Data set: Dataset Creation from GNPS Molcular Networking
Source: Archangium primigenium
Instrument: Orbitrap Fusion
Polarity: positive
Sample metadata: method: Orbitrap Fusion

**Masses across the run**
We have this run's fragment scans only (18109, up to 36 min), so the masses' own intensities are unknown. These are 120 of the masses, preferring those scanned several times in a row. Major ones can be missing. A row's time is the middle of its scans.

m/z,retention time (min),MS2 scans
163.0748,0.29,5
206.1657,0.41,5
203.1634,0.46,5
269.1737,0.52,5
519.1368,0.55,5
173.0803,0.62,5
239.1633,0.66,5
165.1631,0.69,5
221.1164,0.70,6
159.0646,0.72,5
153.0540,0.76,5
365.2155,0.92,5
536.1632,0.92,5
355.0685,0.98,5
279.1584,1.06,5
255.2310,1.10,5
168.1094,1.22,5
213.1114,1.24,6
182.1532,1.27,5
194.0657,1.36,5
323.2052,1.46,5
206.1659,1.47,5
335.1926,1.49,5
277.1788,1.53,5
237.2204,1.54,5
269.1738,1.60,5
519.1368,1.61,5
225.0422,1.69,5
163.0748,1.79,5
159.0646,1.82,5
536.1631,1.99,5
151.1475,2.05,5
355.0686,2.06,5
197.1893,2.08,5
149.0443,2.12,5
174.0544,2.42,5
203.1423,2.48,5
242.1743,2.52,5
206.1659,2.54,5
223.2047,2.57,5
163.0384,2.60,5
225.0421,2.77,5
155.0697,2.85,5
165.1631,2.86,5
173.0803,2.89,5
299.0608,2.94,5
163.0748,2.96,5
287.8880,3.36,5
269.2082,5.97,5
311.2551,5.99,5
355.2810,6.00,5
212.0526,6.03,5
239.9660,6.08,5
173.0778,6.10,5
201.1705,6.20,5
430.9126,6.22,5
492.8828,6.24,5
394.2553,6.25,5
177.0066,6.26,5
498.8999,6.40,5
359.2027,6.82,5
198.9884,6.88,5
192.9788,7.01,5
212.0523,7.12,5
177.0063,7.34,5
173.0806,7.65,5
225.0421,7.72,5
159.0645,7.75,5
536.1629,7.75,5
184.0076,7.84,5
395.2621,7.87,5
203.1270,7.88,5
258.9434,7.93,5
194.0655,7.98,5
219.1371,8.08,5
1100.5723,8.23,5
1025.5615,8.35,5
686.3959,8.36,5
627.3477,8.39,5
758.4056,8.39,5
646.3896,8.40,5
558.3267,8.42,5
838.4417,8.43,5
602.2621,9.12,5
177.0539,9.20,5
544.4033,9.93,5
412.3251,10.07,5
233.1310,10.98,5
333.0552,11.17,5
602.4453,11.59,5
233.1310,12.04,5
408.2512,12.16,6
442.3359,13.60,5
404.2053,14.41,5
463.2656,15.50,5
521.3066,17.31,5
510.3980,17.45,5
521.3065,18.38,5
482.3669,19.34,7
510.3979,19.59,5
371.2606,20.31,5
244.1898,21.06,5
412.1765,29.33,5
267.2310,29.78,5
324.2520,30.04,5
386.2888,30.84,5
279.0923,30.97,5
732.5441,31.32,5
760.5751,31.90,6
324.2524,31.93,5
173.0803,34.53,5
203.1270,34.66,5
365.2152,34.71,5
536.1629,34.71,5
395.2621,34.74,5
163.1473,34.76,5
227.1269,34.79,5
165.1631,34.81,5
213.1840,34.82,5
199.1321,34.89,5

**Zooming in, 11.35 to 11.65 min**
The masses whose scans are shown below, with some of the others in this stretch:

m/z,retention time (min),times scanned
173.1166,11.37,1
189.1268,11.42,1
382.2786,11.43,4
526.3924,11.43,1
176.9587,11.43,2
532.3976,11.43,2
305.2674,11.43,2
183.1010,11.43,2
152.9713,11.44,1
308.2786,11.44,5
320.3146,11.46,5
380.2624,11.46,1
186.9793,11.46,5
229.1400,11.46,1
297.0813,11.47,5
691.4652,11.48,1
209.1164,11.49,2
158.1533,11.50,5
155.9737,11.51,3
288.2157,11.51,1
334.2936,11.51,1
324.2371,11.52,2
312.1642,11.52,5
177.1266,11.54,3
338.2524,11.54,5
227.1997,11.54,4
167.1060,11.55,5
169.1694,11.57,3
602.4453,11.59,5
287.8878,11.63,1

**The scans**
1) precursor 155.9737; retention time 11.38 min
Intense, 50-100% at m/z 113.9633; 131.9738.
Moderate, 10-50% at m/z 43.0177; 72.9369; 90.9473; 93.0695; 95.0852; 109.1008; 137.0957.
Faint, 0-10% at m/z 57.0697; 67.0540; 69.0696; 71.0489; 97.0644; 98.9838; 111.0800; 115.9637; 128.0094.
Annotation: Probably not a sample metabolite as such: iron adduct ion, FeC4H6NO2+. Confidence 0.97.

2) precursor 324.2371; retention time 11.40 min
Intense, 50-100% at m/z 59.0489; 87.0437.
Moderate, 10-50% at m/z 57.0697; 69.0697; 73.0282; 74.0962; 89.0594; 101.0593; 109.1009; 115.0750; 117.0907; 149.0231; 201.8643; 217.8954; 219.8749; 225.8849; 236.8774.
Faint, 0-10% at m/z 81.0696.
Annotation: Ion formula C15H34NO6+; adduct and structure open. Confidence 0.98.
Fragment ions: m/z 117.0907 C6H13O2+; m/z 115.0750 C6H11O2+; m/z 109.1009 C8H13+; m/z 101.0593 C5H9O2+; m/z 89.0594 C4H9O2+; m/z 87.0437 C4H7O2+; m/z 81.0696 C6H9+; m/z 73.0282 C3H5O2+; m/z 69.0697 C5H9+; m/z 59.0489 C3H7O+; m/z 57.0697 C4H9+

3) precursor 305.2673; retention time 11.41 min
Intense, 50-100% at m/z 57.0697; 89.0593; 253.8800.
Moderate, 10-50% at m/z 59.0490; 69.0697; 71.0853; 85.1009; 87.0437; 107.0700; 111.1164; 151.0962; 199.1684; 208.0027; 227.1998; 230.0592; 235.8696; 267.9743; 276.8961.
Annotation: Ion C17H37O4+, likely [M+H]+ of C17H36O4; structure open. Confidence 0.98. Likely class: Organooxygen compounds.
Fragment ions: m/z 227.1998 C14H27O2+; m/z 151.0962 C6H15O4+; m/z 111.1164 C8H15+; m/z 107.0700 C4H11O3+; m/z 87.0437 C4H7O2+; m/z 85.1009 C6H13+; m/z 71.0853 C5H11+; m/z 69.0697 C5H9+; m/z 59.0490 C3H7O+; m/z 57.0697 C4H9+
Chance of each structure for C17H36O4 [M+H]+: 2-[2-(2-undecoxyethoxy)ethoxy]ethanol, CCCCCCCCCCCOCCOCCOCCO: 0.16; none of these: 0.84

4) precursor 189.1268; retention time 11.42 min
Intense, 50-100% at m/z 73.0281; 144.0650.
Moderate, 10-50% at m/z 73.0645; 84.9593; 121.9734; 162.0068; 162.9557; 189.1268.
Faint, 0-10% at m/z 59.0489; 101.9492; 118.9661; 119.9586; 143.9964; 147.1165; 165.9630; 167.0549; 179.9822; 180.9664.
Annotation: Ion formula probably C13H17O+. This spectrum alone may not be enough to confirm it. Some main peaks are unassigned, so the spectrum may be mixed.

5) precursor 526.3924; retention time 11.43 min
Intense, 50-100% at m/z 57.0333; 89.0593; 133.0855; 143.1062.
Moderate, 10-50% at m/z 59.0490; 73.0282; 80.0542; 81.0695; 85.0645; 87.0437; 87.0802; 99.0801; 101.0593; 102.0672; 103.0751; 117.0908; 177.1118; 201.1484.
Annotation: Ion C26H56NO9+, likely [M+NH4]+ of C26H52O9; structure open. Confidence 0.84.
Fragment ions: m/z 201.1484 C11H21O3+; m/z 177.1118 C8H17O4+; m/z 143.1062 C8H15O2+; m/z 117.0908 C6H13O2+; m/z 103.0751 C5H11O2+; m/z 101.0593 C5H9O2+; m/z 99.0801 C6H11O+; m/z 89.0593 C4H9O2+; m/z 87.0802 C5H11O+; m/z 87.0437 C4H7O2+; m/z 85.0645 C5H9O+; m/z 81.0695 C6H9+; m/z 73.0282 C3H5O2+; m/z 59.0490 C3H7O+; m/z 57.0333 C3H5O+

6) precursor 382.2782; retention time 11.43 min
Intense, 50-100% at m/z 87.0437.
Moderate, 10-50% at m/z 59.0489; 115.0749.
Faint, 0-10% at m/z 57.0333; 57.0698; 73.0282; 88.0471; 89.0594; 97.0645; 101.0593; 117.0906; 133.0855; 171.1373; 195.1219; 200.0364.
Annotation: Ion C18H40NO7+, likely [M+NH4]+ of C18H36O7; structure open. Confidence 0.87.
Fragment ions: m/z 171.1373 C10H19O2+; m/z 117.0906 C6H13O2+; m/z 115.0749 C6H11O2+; m/z 101.0593 C5H9O2+; m/z 89.0594 C4H9O2+; m/z 87.0437 C4H7O2+; m/z 59.0489 C3H7O+; m/z 57.0698 C4H9+

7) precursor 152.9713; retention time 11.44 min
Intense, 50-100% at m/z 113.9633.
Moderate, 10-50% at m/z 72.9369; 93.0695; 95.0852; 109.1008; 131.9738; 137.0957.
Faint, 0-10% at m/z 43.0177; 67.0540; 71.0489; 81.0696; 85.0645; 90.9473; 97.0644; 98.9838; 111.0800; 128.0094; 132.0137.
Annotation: Probably not a sample metabolite as such: iron adduct ion, FeC2H6N2ONa+. Confidence 0.97.

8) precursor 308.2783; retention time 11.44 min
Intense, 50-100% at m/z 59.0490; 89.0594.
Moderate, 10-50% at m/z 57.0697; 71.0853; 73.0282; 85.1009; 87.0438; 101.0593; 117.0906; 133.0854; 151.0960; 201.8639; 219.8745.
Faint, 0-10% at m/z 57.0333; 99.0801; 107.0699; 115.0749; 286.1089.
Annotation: Tentatively 2-[2-(2-decoxyethoxy)ethoxy]ethanol, CCCCCCCCCCOCCOCCOCCO or a related isomer (C16H34O4, [M+NH4]+). Confidence 0.51.
Fragment ions: m/z 151.0960 C6H15O4+; m/z 117.0906 C6H13O2+; m/z 115.0749 C6H11O2+; m/z 107.0699 C4H11O3+; m/z 101.0593 C5H9O2+; m/z 87.0438 C4H7O2+; m/z 85.1009 C6H13+; m/z 73.0282 C3H5O2+; m/z 71.0853 C5H11+; m/z 59.0490 C3H7O+; m/z 57.0697 C4H9+; m/z 57.0333 C3H5O+
Chance of each structure for C16H34O4 [M+NH4]+: 2-[2-(2-decoxyethoxy)ethoxy]ethanol, CCCCCCCCCCOCCOCCOCCO: 0.14; none of these: 0.86

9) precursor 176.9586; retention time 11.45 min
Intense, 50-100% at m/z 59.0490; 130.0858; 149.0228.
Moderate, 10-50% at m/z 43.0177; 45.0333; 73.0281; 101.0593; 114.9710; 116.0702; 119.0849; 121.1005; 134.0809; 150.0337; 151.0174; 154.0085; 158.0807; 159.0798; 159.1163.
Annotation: Not annotated.

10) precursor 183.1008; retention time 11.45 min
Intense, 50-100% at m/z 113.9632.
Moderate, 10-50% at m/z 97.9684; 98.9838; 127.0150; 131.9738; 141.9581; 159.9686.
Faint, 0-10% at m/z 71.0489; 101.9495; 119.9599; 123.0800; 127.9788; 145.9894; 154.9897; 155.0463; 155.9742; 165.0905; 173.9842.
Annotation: Ion formula probably C10H15O3+. A better scan would help confirm this. Some main peaks are unassigned, so the spectrum may be mixed.

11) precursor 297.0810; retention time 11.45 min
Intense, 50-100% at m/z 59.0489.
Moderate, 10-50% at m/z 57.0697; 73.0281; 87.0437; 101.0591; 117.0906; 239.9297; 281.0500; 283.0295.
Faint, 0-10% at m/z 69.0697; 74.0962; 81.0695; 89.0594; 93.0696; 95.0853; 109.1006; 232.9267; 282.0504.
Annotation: Reads as metal adduct ion. A better scan would help confirm this. Confidence 0.71.

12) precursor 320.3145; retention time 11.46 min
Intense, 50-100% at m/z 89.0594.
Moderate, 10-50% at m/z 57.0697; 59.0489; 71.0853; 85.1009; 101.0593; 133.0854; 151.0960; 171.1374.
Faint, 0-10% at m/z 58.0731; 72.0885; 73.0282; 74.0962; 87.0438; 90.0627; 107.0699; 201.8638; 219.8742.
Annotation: Ion formula probably C18H42NO3+. Confidence 0.70.
Fragment ions: m/z 171.1374 C10H19O2+; m/z 107.0699 C4H11O3+; m/z 101.0593 C5H9O2+; m/z 85.1009 C6H13+; m/z 73.0282 C3H5O2+; m/z 71.0853 C5H11+; m/z 59.0489 C3H7O+; m/z 57.0697 C4H9+
Chance of each structure for C18H38O3 [M+NH4]+: 2-(2-tetradecoxyethoxy)ethanol, CCCCCCCCCCCCCCOCCOCCO: 0.23; none of these: 0.77

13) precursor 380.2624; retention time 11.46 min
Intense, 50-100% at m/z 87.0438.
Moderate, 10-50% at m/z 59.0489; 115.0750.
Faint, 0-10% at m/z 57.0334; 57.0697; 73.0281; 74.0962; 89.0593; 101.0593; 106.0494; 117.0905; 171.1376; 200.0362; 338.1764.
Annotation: Ranked ion formulas (unconfirmed): C18H38NO7+ 0.71. Top candidate: [M+NH4]+ of C18H34O7. If C18H38NO7+: fragments: 171.1376 C10H19O2+, 117.0905 C6H13O2+, 115.0750 C6H11O2+, 101.0593 C5H9O2+, 89.0593 C4H9O2+, 87.0438 C4H7O2+, 59.0489 C3H7O+.

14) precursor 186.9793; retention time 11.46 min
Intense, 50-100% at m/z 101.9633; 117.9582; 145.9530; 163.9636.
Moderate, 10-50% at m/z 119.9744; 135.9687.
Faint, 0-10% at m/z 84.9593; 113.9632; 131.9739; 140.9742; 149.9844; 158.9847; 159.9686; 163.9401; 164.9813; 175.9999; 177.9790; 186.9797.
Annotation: Reads as inorganic or metal-containing ion. Confidence 0.80.

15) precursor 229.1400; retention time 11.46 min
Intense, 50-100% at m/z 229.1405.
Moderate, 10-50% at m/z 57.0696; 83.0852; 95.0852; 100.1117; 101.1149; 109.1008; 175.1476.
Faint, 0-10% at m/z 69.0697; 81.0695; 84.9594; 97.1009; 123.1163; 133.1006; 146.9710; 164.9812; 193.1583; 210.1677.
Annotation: Ion formula probably C10H22NaO4+. Another ion of the same compound would help confirm this. Confidence 0.65.
Fragment ions: m/z 229.1405 C10H22NaO4+ (precursor); m/z 123.1163 C9H15+; m/z 109.1008 C8H13+; m/z 97.1009 C7H13+; m/z 95.0852 C7H11+; m/z 83.0852 C6H11+; m/z 81.0695 C6H9+; m/z 69.0697 C5H9+; m/z 57.0696 C4H9+

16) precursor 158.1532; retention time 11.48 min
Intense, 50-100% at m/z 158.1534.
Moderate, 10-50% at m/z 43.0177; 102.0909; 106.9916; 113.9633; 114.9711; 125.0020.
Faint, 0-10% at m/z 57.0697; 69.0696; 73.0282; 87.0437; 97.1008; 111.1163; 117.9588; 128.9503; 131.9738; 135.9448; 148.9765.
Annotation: Ion C9H20NO+, likely [M+H]+ of C9H19NO; structure open.

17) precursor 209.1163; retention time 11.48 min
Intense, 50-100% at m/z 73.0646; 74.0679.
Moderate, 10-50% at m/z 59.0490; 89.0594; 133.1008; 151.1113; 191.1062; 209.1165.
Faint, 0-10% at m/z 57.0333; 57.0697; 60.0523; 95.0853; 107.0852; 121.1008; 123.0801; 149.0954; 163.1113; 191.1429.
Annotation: Ion C12H17O3+, likely [M+H]+ of C12H16O3; structure open. Confidence 0.86.
Fragment ions: m/z 209.1165 C12H17O3+ (precursor); m/z 191.1062 C12H15O2+ (loss of H2O); m/z 163.1113 C11H15O+ (loss of CH2O2); m/z 151.1113 C10H15O+ (loss of C2H2O2); m/z 149.0954 C10H13O+ (loss of C2H4O2); m/z 123.0801 C8H11O+ (loss of C4H6O2); m/z 121.1008 C9H13+ (loss of C3H4O3); m/z 107.0852 C8H11+; m/z 95.0853 C7H11+; m/z 73.0646 C4H9O+; m/z 59.0490 C3H7O+; m/z 57.0697 C4H9+; m/z 57.0333 C3H5O+

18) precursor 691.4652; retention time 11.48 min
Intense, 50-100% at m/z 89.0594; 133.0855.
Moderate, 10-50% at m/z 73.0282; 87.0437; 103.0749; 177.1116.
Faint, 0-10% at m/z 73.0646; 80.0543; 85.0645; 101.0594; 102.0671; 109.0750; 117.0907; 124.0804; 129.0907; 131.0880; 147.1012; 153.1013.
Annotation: Low-mass fragments fit 147.1012 C7H15O3+, 129.0907 C7H13O2+, 103.0749 C5H11O2+, 101.0594 C5H9O2+, 89.0594 C4H9O2+, 87.0437 C4H7O2+, 85.0645 C5H9O+, 73.0282 C3H5O2+. Often a marker: 89.0594 (polyethylene glycol unit); isomers are possible.

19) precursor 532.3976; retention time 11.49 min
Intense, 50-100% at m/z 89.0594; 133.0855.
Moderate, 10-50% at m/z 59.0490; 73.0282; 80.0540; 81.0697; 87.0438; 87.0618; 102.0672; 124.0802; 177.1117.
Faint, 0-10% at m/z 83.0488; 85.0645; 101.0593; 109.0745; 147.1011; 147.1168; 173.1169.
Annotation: Low-mass fragments fit 173.1169 C9H17O3+, 147.1168 C11H15+, 147.1011 C7H15O3+, 101.0593 C5H9O2+, 89.0594 C4H9O2+, 87.0438 C4H7O2+, 85.0645 C5H9O+, 83.0488 C5H7O+, 81.0697 C6H9+, 73.0282 C3H5O2+, 59.0490 C3H7O+. Often a marker: 89.0594 (polyethylene glycol unit); isomers are possible.

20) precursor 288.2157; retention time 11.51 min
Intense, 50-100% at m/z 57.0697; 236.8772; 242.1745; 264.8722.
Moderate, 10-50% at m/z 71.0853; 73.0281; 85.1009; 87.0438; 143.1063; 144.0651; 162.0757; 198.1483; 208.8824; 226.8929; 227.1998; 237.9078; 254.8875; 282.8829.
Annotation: Ion formula probably C15H30NO4+. Confidence 0.75.
Fragment ions: m/z 242.1745 C13H24NO3+ (loss of C2H6O); m/z 227.1998 C14H27O2+ (loss of CH3NO2); m/z 198.1483 C11H20NO2+ (loss of C4H10O2); m/z 162.0757 C6H12NO4+; m/z 144.0651 C6H10NO3+; m/z 143.1063 C8H15O2+; m/z 87.0438 C4H7O2+; m/z 85.1009 C6H13+; m/z 73.0281 C3H5O2+; m/z 71.0853 C5H11+; m/z 57.0697 C4H9+

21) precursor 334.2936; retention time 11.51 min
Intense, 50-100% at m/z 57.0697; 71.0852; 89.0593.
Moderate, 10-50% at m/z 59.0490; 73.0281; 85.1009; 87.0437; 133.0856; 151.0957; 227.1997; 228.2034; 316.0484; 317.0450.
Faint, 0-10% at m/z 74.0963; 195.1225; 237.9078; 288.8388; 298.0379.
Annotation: Ion formula probably C18H40NO4+. Confidence 0.59.
Fragment ions: m/z 151.0957 C6H15O4+; m/z 87.0437 C4H7O2+; m/z 85.1009 C6H13+; m/z 73.0281 C3H5O2+; m/z 71.0852 C5H11+; m/z 59.0490 C3H7O+; m/z 57.0697 C4H9+
Chance of each structure for C18H36O4 [M+NH4]+: 2-[2-(2-dodec-1-enoxyethoxy)ethoxy]ethanol, CCCCCCCCCCC=COCCOCCOCCO: 0.25; none of these: 0.75

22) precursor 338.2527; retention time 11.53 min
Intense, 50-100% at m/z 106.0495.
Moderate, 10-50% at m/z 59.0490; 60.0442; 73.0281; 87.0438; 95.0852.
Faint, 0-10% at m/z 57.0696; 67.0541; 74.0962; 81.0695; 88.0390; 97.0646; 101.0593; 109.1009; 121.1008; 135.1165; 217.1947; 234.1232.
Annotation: Ion formula C16H36NO6+; adduct and structure open. A better scan would help confirm this. Confidence 0.95.
Fragment ions: m/z 135.1165 C10H15+; m/z 121.1008 C9H13+; m/z 109.1009 C8H13+; m/z 101.0593 C5H9O2+; m/z 95.0852 C7H11+; m/z 87.0438 C4H7O2+; m/z 81.0695 C6H9+; m/z 73.0281 C3H5O2+; m/z 59.0490 C3H7O+

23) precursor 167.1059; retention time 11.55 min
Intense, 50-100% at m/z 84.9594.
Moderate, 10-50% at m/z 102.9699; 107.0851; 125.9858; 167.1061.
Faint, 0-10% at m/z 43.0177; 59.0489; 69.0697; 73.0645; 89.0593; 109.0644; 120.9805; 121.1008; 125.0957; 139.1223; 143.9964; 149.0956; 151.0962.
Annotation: Ion formula probably C10H15O2+. Some main peaks are unassigned, so the spectrum may be mixed.

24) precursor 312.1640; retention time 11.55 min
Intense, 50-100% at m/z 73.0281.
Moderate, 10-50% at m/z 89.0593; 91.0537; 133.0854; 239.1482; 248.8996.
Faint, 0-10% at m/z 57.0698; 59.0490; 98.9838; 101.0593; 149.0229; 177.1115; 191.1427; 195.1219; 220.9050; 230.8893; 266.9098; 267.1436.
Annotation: Ion C12H26NO8+, likely [M+NH4]+ of C12H22O8; structure open. Confidence 0.77.
Fragment ions: m/z 267.1436 C11H23O7+ (loss of CH3NO); m/z 239.1482 C10H23O6+ (loss of C2H3NO2); m/z 195.1219 C8H19O5+; m/z 177.1115 C8H17O4+; m/z 149.0229 C8H5O3+; m/z 101.0593 C5H9O2+; m/z 91.0537 C7H7+; m/z 89.0593 C4H9O2+; m/z 73.0281 C3H5O2+; m/z 59.0490 C3H7O+; m/z 57.0698 C4H9+
Chance of each structure for C12H22O8 [M+NH4]+: O=COCCOCCOCCOCCOCCOC=O (in silico): 0.14; O=C(O)CCOCCOCCOCCOCCC(=O)O: 0.07; none of these: 0.79

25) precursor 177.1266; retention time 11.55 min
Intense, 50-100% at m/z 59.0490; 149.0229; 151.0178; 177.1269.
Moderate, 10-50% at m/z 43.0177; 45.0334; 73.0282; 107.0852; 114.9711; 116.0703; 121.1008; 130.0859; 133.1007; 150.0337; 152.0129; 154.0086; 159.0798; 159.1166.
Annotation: Ion C12H17O+, likely [M+H]+ of C12H16O; structure open.

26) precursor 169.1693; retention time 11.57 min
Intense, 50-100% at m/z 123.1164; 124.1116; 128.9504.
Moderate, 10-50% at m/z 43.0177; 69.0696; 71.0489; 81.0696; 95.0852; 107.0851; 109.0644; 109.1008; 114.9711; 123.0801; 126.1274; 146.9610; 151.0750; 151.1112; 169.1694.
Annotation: Ion formula probably C10H21N2+.

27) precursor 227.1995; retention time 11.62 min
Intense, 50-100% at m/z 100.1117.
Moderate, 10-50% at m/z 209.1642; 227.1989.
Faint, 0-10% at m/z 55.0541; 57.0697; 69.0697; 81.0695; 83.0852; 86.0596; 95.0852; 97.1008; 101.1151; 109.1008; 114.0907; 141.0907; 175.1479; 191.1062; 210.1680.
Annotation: Ion formula C14H27O2+; adduct and structure open. A better scan would help confirm this. Some main peaks are unassigned, so the spectrum may be mixed.

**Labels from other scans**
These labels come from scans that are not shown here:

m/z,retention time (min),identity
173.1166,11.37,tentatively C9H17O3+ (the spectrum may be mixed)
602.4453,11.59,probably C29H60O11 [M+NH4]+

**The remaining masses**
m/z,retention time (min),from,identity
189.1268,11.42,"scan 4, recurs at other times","tentatively C13H17O+ (the spectrum may be mixed) (perhaps background, or a peak's tail)"
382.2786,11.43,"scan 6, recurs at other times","probably C18H36O7 [M+NH4]+ (perhaps background, or a peak's tail)"
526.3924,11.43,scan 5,probably C26H52O9 [M+NH4]+
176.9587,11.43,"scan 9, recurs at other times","not assigned (perhaps background, or a peak's tail)"
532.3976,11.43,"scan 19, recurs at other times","not assigned (perhaps background, or a peak's tail)"
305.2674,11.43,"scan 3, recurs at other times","probably C17H36O4 [M+H]+ (perhaps background, or a peak's tail)"
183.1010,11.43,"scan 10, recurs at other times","tentatively C10H15O3+ (the spectrum may be mixed) (perhaps background, or a peak's tail)"
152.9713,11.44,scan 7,probably an iron adduct ion
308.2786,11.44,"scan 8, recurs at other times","tentatively 2-[2-(2-decoxyethoxy)ethoxy]ethanol or an isomer, C16H34O4 [M+NH4]+, usually a lab contaminant (perhaps background, or a peak's tail)"
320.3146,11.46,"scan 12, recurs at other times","tentatively C18H42NO3+ (perhaps background, or a peak's tail)"
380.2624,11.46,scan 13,not assigned
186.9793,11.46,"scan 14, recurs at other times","probably an inorganic or metal-containing ion (perhaps background, or a peak's tail)"
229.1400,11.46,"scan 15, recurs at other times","tentatively C10H22NaO4+ (perhaps background, or a peak's tail)"
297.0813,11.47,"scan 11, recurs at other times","probably a metal adduct ion (perhaps background, or a peak's tail)"
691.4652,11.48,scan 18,not assigned
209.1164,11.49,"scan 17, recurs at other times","probably C12H16O3 [M+H]+ (perhaps background, or a peak's tail)"
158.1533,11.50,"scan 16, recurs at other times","probably C9H19NO [M+H]+ (perhaps background, or a peak's tail)"
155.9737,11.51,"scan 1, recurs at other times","probably an iron adduct ion (perhaps background, or a peak's tail)"
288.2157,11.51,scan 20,tentatively C15H30NO4+
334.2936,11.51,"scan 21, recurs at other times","tentatively C18H40NO4+ (perhaps background, or a peak's tail)"
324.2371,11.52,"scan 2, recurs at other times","C15H34NO6+ (perhaps background, or a peak's tail)"
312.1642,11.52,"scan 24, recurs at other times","probably C12H22O8 [M+NH4]+ (perhaps background, or a peak's tail)"
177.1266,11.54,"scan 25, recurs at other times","probably C12H16O [M+H]+ (perhaps background, or a peak's tail)"
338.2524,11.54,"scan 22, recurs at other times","probably C16H36NO6+ (perhaps background, or a peak's tail)"
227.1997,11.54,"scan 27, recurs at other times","probably C14H27O2+ (the spectrum may be mixed) (perhaps background, or a peak's tail)"
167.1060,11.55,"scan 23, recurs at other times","tentatively C10H15O2+ (the spectrum may be mixed) (perhaps background, or a peak's tail)"
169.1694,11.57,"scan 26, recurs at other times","tentatively C10H21N2+ (perhaps background, or a peak's tail)"
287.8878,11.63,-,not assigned